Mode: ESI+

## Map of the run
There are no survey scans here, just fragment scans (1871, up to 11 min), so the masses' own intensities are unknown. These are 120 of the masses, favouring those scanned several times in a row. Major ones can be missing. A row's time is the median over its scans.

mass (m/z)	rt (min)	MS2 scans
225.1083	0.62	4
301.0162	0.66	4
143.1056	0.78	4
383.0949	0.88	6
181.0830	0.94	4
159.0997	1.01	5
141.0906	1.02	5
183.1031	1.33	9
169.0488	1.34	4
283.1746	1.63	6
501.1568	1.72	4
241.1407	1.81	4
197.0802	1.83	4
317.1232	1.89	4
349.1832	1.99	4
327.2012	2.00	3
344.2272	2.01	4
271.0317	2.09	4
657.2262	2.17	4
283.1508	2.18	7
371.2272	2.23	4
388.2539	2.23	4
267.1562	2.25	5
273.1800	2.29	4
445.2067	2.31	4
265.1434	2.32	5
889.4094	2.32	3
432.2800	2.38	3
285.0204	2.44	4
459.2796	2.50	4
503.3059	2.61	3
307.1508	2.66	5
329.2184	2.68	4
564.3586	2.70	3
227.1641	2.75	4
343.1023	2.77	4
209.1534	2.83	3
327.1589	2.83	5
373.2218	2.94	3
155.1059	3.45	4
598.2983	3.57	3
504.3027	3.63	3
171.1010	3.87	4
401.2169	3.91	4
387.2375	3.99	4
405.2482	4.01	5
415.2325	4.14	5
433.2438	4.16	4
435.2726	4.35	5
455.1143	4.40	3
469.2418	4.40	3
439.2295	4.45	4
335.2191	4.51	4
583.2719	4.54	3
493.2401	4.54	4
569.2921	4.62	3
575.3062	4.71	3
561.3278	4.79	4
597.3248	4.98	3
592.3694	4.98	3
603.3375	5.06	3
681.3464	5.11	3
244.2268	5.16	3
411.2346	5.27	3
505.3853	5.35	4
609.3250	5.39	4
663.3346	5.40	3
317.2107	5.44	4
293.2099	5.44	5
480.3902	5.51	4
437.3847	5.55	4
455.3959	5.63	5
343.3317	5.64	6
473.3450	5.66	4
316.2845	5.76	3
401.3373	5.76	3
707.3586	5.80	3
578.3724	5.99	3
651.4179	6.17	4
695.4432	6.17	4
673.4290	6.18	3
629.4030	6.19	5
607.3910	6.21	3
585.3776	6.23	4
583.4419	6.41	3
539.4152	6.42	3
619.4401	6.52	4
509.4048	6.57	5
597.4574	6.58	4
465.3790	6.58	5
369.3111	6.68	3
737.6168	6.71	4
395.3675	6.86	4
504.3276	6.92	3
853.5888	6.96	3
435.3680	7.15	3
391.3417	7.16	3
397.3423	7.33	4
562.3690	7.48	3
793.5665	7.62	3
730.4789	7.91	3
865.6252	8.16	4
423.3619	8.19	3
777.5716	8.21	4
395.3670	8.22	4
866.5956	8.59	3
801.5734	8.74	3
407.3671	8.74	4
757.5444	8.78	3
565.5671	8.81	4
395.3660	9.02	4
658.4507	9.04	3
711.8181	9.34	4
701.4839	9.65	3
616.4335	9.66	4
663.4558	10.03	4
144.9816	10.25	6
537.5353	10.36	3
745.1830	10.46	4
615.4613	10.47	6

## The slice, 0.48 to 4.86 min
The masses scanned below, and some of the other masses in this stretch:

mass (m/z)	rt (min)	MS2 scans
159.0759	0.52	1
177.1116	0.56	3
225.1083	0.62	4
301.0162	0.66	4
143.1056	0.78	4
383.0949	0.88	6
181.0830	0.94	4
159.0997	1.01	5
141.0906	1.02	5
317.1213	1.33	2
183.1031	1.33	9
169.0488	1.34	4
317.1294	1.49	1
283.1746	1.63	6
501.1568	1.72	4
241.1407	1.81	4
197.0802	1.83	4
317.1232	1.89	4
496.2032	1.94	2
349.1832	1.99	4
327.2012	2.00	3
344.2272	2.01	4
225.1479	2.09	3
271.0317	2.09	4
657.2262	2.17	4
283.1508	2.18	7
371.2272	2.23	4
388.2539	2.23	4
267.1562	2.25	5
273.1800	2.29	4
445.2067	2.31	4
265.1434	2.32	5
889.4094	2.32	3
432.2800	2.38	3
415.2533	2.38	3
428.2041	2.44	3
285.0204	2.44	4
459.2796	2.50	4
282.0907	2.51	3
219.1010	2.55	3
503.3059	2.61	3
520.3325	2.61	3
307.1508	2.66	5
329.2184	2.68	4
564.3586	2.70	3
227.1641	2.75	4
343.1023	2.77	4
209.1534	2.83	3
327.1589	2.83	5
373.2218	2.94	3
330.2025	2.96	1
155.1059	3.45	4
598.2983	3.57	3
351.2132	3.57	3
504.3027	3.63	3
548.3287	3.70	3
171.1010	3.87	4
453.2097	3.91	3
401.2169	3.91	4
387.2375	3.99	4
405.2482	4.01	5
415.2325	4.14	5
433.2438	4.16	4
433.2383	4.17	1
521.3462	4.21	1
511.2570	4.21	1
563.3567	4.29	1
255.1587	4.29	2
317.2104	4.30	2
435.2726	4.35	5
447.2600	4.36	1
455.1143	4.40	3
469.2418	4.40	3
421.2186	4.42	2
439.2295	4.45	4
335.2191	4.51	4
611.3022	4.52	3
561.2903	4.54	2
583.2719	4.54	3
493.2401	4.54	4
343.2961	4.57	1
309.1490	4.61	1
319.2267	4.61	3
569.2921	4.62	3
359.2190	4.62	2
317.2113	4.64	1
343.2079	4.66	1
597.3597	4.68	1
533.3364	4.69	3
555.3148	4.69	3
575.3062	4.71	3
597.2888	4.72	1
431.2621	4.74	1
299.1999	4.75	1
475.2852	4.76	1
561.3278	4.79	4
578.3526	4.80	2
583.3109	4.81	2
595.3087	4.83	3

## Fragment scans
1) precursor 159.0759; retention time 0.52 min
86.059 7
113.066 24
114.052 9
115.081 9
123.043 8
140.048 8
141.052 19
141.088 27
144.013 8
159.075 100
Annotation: Best ion formula, uncertain: C6H11N2O3+. A better scan would help confirm this.

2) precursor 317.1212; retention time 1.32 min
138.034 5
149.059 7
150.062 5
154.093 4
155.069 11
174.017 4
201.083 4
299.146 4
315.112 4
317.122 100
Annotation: Losses from the precursor: C6H10O5 to 155.069.

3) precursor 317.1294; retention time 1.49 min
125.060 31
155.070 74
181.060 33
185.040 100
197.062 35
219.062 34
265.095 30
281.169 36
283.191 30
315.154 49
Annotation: Unassigned.

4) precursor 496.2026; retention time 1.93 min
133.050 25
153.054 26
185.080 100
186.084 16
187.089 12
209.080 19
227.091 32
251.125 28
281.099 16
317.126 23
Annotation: Ion formula C20H34NO13+; adduct and structure open. Confidence 0.99.
Assigned peaks: 133.050 C5H9O4+; 153.054 C8H9O3+; 185.080 C9H13O4+; 209.080 C11H13O4+; 227.091 C11H15O5+; 317.126 C17H19NO5+•

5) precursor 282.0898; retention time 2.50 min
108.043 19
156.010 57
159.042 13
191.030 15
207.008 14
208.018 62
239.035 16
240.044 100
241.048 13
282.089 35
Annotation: Tentative: Albendazole oxide (C12H15N3O3S, [M+H]+), O=C(Nc1nc2cc([S+]([O-])CCC)ccc2[nH]1)OC, or a close isomer.
Assigned peaks: 159.042 C8H5N3O+•; 207.008 C8H5N3O2S+•; 208.018 C8H6N3O2S+; 239.035 C9H9N3O3S+•; 240.044 C9H10N3O3S+; 282.089 precursor

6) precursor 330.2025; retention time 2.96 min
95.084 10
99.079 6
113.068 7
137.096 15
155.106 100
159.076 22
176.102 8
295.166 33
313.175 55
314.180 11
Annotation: Ion C15H28N3O5+, likely [M+H]+ of C15H27N3O5; structure open. Confidence 0.84. Likely class: Carboxylic acids and derivatives.
Assigned peaks: 137.096 C9H13O+; 155.106 C9H15O2+; 159.076 C6H11N2O3+; 176.102 C6H14N3O3+; 295.166 C15H23N2O4+; 313.175 C15H25N2O5+
Structure candidates for C15H27N3O5 [M+H]+, most likely first: 0.41 5-(carbamoylamino)-2-(8-oxononanoylamino)pentanoic acid, CC(=O)CCCCCCC(=O)NC(CCCNC(N)=O)C(=O)O; 0.06 CCCCCC(=O)CCC(=O)NC(CCCNC(N)=O)C(=O)O (in silico); 0.53 none of these

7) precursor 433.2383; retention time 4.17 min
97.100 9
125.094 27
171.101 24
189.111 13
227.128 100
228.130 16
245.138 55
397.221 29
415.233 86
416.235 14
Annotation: Fragments with one fitting formula: 171.101 C9H15O3+, 97.100 C7H13+.

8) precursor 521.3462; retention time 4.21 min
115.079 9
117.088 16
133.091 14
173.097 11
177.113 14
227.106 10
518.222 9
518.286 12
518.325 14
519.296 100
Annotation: Best ion formula, uncertain: C30H49O7+.

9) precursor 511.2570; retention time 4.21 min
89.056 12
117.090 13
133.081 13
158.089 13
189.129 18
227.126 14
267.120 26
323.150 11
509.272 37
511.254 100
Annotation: No annotation.

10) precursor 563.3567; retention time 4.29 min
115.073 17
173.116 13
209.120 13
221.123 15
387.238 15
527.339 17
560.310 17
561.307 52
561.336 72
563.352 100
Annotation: Best ion formula, uncertain: C30H52NaO8+. A better scan would help confirm this.

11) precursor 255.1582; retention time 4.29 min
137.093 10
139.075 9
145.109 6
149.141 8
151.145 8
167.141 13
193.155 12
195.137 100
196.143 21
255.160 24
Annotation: Ion C14H23O4+, likely [M+H]+ of C14H22O4; structure open. A better scan would help confirm this. Confidence 0.75.
Assigned peaks: 139.075 C8H11O2+; 195.137 C12H19O2+; 255.160 precursor

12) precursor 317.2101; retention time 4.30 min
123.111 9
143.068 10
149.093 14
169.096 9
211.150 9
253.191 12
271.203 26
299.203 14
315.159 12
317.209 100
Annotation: Ion formula C20H29O3+; adduct and structure open. A better scan would help confirm this.

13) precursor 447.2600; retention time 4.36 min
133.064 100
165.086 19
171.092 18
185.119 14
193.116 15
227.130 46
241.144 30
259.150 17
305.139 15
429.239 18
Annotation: Best ion formula, uncertain: C23H35N4O5+. A better scan would help confirm this. Confidence 0.73.
Assigned peaks: 133.064 C9H9O+; 165.086 C5H13N2O4+; 171.092 C11H11N2+; 185.119 C13H15N+•; 227.130 C15H17NO+•; 305.139 C17H21O5+
Structure candidates for C23H34N4O5 [M+H]+, most likely first: 0.24 CC(C)(C)c1ccnc(NC2COC3C(NC(=O)CC4(CC(=O)O)CCCC4)COC23)n1; 0.76 none of these

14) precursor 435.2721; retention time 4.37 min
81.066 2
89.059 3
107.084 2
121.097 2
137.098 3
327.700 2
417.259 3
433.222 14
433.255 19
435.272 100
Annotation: Best ion formula, uncertain: C23H40NaO6+. A better scan would help confirm this.

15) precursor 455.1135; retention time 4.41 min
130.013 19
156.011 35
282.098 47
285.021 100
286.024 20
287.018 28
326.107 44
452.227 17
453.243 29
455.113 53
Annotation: Ion C19H24ClN4O5S+, likely [M+H]+ of C19H23ClN4O5S; structure open. A better scan would help confirm this. Confidence 0.75.
Assigned peaks: 130.013 C4H4NO4+; 156.011 C6H6NO2S+; 285.021 C10H10ClN4O2S+; 326.107 C15H21ClN3OS+; 455.113 precursor
Structure candidates for C19H23ClN4O5S [M+H]+, most likely first: 0.13 O=C(O)CCCCCCCC(=O)Nc1ccc(S(=O)(=O)Nc2ccc(Cl)nn2)cc1 (in silico); 0.87 none of these

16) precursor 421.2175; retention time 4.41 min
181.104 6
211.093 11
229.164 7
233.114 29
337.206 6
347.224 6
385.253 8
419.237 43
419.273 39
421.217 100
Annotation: Best ion formula, uncertain: C21H34NaO7+. A better scan would help confirm this.

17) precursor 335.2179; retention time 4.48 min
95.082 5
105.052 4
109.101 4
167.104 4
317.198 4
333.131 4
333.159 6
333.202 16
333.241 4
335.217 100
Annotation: Best ion formula, uncertain: C18H32NaO4+. A better scan would help confirm this.

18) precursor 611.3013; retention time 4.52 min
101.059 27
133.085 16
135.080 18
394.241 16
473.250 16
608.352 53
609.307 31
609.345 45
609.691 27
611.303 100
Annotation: Fragments with one fitting formula: 135.080 C9H11O+.

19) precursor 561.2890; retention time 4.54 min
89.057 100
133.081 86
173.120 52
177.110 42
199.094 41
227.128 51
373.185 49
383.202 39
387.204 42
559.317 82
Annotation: Not annotated.

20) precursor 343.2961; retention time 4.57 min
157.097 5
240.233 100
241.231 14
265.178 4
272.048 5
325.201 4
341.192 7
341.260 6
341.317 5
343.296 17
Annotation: Best ion formula, uncertain: C19H39N2O3+.

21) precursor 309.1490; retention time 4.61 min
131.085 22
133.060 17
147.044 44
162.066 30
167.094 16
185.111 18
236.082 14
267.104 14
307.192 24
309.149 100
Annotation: Ion formula C20H21O3+; adduct and structure open. A better scan would help confirm this.

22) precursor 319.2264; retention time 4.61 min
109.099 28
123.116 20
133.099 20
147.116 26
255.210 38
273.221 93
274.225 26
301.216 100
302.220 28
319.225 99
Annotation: Ion C20H31O3+, likely [M+H]+ of C20H30O3; structure open. Confidence 0.79. Likely class: Prenol lipids.
Assigned peaks: 123.116 C9H15+; 147.116 C11H15+; 255.210 C19H27+; 273.221 C19H29O+; 301.216 C20H29O2+; 319.225 precursor
Structure candidates, most likely first: 0.12 Isosteviol, CC12CCC3C(CCC4C(C)(C(=O)O)CCCC34C)(CC1=O)C2 as [M+H]+; 0.09 Steviol, C=C1CC23CCC4C(C)(C(=O)O)CCCC4(C)C2CCC1(O)C3 as [M+H]+; 0.07 C=C1CCC2C(C)(C(=O)O)CCCC2(C)C1CCC(=CCO)CO as [M+H-H2O]+; 0.05 CC(C)C1=CC2(O)CCC3C(C)(C)CCCC34C(=O)OC24CC1 as [M+H]+; 0.67 none of these

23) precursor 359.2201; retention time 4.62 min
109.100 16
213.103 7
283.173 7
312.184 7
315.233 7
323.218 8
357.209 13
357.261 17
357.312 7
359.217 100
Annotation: Best ion formula, uncertain: C20H32NaO4+. A better scan would help confirm this.

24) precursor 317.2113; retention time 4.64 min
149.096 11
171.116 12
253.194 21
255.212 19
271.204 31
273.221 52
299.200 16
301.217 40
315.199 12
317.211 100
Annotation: Ion formula C20H29O3+; adduct and structure open. Confidence 1.00.
Assigned peaks: 149.096 C10H13O+; 171.116 C13H15+; 253.194 C19H25+; 271.204 C19H27O+; 273.221 C19H29O+; 299.200 C20H27O2+; 317.211 precursor

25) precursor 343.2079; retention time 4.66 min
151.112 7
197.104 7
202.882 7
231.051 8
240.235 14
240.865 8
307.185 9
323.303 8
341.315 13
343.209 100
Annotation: Best ion formula, uncertain: C16H32NaO6+. This ion alone may not settle the call.

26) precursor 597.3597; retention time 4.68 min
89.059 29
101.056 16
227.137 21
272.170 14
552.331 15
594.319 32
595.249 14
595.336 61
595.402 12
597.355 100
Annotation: Fragments with one fitting formula: 89.059 C4H9O2+. Commonly read as 89.059 (polyethylene glycol unit), though other structures fit.

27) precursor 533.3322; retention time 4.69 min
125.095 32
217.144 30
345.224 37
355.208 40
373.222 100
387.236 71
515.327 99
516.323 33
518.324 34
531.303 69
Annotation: Best ion formula, uncertain: C27H49O10+. The call may need more than this one scan.

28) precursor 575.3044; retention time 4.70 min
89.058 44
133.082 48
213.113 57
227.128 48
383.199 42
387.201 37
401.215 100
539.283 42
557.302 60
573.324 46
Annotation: Best ion formula, uncertain: C28H47O12+. A better scan would help confirm this.

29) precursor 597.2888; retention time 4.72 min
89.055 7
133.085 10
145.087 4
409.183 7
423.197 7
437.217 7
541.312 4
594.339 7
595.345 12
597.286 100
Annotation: Best ion formula, uncertain: C28H46NaO12+. A better scan would help confirm this.

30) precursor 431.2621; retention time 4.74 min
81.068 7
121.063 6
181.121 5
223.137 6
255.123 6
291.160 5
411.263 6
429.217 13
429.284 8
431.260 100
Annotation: Best ion formula, uncertain: C20H40NaO8+. This ion alone may not settle the call.

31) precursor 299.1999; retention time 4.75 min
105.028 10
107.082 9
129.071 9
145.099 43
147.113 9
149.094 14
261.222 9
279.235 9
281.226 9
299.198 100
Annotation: Ion formula C20H27O2+; adduct and structure open. A better scan would help confirm this.

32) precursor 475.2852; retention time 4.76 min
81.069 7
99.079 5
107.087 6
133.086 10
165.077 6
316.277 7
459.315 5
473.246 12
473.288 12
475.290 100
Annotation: Fragments with one fitting formula: 133.086 C6H13O3+, 81.069 C6H9+. Commonly read as 133.086 (polyethylene glycol unit), though other structures fit.

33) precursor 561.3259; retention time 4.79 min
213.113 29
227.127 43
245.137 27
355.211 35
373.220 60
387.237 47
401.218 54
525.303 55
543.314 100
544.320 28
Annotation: Best ion formula, uncertain: C28H49O11+.
Assigned peaks: 227.127 C12H19O4+; 245.137 C12H21O5+; 355.211 C19H31O6+; 373.220 C19H33O7+; 387.237 C20H35O7+; 401.218 C20H33O8+; 525.303 C28H45O9+; 543.314 C28H47O10+

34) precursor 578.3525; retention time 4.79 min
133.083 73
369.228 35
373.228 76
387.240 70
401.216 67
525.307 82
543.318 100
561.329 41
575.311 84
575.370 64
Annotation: Ion formula C28H52NO11+; adduct and structure open. A better scan would help confirm this.

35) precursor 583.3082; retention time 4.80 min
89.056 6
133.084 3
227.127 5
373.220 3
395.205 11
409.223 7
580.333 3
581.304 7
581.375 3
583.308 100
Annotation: Ion formula C28H48NaO11+; adduct and structure open. This ion alone may not settle the call.

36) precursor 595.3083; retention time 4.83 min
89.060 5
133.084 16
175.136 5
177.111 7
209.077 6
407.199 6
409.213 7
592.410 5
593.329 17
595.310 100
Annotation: Ion formula C29H48NaO11+; adduct and structure open. This ion alone may not settle the call.

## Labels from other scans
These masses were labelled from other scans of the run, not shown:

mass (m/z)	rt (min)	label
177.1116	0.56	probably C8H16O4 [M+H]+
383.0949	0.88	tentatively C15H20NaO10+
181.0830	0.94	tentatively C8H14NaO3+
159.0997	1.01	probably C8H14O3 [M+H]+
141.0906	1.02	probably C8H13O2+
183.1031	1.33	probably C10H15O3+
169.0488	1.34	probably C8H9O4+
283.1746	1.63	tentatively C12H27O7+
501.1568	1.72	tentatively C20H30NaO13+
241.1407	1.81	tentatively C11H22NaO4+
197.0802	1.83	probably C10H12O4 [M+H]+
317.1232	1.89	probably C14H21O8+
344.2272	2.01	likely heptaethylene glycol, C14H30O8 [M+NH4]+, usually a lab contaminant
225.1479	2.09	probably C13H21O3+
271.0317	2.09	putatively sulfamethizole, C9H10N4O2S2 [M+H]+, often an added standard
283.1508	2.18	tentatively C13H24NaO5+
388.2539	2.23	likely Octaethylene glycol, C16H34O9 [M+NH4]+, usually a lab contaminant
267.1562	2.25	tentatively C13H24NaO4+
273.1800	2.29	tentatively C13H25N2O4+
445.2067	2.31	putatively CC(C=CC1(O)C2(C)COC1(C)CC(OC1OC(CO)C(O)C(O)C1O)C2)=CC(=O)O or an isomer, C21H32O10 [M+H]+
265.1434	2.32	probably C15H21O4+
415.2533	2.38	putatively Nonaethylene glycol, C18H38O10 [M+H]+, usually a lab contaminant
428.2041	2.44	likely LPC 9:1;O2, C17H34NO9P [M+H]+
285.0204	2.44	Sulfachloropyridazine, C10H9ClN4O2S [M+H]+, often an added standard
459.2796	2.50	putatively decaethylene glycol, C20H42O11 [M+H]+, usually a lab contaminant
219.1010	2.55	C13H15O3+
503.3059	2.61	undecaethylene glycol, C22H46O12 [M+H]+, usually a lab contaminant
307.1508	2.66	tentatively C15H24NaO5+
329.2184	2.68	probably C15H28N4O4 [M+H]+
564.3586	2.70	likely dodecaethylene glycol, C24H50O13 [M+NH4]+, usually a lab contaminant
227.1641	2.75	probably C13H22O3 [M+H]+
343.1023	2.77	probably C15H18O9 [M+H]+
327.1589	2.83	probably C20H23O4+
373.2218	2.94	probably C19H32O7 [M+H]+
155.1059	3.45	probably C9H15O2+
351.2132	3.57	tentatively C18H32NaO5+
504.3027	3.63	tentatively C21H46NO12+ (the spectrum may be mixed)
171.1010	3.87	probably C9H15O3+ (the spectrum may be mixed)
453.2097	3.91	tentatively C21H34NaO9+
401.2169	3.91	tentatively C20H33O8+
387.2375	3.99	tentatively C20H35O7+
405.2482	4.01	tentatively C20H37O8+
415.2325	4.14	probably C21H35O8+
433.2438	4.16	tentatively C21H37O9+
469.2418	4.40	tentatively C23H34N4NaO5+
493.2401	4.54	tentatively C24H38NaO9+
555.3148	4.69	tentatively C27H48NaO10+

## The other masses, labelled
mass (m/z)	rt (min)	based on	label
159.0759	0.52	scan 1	tentatively C6H11N2O3+
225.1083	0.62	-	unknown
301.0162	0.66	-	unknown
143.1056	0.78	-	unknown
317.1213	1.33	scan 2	unknown
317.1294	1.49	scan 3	unknown
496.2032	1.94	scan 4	C20H34NO13+
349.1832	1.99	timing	probably [M+Na]+ of the molecule that gives 344.2272 (likely heptaethylene glycol), usually a lab contaminant
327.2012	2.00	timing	probably [M+H]+ of the molecule that gives 344.2272 (likely heptaethylene glycol), usually a lab contaminant
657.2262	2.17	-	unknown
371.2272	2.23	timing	probably [M+H]+ of the molecule that gives 388.2539 (likely Octaethylene glycol), usually a lab contaminant
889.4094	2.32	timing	probably [2M+H]+ of the molecule that gives 445.2067 (C21H32O10)
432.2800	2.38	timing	probably [M+NH4]+ of the molecule that gives 415.2533 (putatively Nonaethylene glycol), usually a lab contaminant
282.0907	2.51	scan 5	tentatively Albendazole oxide or an isomer, C12H15N3O3S [M+H]+
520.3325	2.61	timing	probably [M+NH4]+ of the molecule that gives 503.3059 (undecaethylene glycol), usually a lab contaminant
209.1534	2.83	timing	probably [M+H-H2O]+ of the molecule that gives 227.1641 (C13H22O3)
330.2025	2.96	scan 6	probably C15H27N3O5 [M+H]+
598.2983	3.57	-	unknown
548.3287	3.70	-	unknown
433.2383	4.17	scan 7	unknown
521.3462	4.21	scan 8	tentatively C30H49O7+
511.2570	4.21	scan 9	unknown
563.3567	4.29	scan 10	tentatively C30H52NaO8+
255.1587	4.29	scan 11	probably C14H22O4 [M+H]+
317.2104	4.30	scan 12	probably C20H29O3+
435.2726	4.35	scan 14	tentatively C23H40NaO6+
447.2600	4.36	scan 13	tentatively C23H35N4O5+
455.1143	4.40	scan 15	probably C19H23ClN4O5S [M+H]+
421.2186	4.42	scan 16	tentatively C21H34NaO7+
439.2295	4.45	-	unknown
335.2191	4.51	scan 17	tentatively C18H32NaO4+
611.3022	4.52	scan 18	unknown
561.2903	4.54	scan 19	unknown
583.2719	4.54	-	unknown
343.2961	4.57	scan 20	tentatively C19H39N2O3+
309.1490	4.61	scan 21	probably C20H21O3+
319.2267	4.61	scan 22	probably C20H30O3 [M+H]+
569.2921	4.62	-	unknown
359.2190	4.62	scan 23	tentatively C20H32NaO4+
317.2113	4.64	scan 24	C20H29O3+
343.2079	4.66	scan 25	tentatively C16H32NaO6+
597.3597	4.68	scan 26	unknown
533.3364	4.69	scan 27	tentatively C27H49O10+
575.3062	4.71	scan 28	tentatively C28H47O12+
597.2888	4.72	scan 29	tentatively C28H46NaO12+
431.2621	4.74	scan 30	tentatively C20H40NaO8+
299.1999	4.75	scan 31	probably C20H27O2+
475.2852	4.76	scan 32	unknown
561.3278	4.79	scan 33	tentatively C28H49O11+
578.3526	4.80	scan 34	probably C28H52NO11+
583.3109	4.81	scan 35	probably C28H48NaO11+
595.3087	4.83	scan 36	probably C29H48NaO11+

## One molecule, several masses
- At 2.01 min, 3 masses probably come from one molecule, likely heptaethylene glycol (C14H30O8), usually a lab contaminant: 344.2272 [M+NH4]+, 327.2012 [M+H]+ and 349.1832 [M+Na]+.
- At 2.23 min, 2 masses probably come from one molecule, likely Octaethylene glycol (C16H34O9), usually a lab contaminant: 388.2539 [M+NH4]+ and 371.2272 [M+H]+.
- At 2.31 min, 2 masses probably come from one molecule, putatively CC(C=CC1(O)C2(C)COC1(C)CC(OC1OC(CO)C(O)C(O)C1O)C2)=CC(=O)O or an isomer (C21H32O10): 445.2067 [M+H]+ and 889.4094 [2M+H]+.
- At 2.38 min, 2 masses probably come from one molecule, putatively Nonaethylene glycol (C18H38O10), usually a lab contaminant: 415.2533 [M+H]+ and 432.2800 [M+NH4]+.
- At 2.61 min, 2 masses probably come from one molecule, undecaethylene glycol (C22H46O12), usually a lab contaminant: 503.3059 [M+H]+ and 520.3325 [M+NH4]+.
- At 2.75 min, 2 masses probably come from one molecule, C13H22O3: 227.1641 [M+H]+ and 209.1534 [M+H-H2O]+.